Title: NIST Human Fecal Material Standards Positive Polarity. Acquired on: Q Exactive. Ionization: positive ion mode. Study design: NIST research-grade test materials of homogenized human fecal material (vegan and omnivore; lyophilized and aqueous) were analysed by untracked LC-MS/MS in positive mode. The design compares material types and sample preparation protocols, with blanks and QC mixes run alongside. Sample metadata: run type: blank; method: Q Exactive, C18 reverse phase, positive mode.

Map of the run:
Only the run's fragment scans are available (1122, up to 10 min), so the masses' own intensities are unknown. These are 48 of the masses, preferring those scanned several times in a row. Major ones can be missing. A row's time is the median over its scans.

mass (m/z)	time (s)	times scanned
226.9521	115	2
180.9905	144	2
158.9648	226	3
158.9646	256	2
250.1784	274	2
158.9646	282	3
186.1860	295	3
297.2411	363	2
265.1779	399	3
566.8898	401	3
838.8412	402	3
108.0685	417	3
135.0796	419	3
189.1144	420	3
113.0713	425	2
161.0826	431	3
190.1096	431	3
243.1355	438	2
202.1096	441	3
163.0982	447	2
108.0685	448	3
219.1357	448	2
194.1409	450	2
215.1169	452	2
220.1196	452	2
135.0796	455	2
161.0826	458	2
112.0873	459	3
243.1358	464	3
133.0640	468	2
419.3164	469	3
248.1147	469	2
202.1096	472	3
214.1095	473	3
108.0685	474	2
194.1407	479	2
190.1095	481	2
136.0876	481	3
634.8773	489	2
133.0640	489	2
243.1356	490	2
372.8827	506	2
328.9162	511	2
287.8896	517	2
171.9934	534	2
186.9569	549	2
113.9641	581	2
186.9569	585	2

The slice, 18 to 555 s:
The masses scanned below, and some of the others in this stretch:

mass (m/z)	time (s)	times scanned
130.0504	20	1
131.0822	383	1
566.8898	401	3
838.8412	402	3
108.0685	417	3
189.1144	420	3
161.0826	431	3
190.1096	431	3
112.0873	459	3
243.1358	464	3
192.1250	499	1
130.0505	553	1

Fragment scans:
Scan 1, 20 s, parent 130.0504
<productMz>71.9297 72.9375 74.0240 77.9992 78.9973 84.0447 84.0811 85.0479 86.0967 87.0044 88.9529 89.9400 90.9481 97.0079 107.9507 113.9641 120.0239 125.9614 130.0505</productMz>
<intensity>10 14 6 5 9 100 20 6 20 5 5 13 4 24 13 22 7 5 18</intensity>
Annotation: C5H8NO3+; most likely C5H7NO3 as [M+H]+. No structure assigned. Much of the strong signal is not assigned to this ion.

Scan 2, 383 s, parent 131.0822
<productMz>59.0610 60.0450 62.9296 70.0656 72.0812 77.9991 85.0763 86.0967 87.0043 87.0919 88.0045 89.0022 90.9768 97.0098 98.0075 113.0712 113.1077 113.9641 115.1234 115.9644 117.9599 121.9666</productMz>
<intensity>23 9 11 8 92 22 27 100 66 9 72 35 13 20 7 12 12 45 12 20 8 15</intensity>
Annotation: Ion formula probably C5H11N2O2+. Much of the strong signal is not assigned to this ion.

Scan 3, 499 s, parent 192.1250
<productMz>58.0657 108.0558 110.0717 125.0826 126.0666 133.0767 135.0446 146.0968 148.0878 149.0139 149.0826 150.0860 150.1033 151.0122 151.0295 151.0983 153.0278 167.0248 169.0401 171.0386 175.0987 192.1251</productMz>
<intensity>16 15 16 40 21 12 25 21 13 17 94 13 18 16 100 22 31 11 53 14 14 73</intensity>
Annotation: C9H14N5+; most likely C9H13N5 as [M+H]+. No structure assigned.

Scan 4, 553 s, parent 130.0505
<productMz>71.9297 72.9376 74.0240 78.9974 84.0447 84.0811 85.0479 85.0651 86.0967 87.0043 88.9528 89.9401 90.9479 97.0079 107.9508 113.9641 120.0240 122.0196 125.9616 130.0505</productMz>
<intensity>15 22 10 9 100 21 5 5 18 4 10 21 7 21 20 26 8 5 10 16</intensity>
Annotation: C5H8NO3+; most likely C5H7NO3 as [M+H]+. No structure assigned. Much of the strong signal is not assigned to this ion.

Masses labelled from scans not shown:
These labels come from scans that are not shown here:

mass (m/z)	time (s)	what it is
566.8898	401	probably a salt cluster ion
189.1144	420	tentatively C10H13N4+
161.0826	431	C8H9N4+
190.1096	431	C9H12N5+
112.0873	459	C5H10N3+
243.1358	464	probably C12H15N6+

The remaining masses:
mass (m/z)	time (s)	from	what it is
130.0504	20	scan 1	probably C5H7NO3 [M+H]+ (the spectrum may be mixed)
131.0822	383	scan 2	tentatively C5H11N2O2+ (the spectrum may be mixed)
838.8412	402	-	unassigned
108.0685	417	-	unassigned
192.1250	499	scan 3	probably C9H13N5 [M+H]+
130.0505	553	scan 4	probably C5H7NO3 [M+H]+ (the spectrum may be mixed)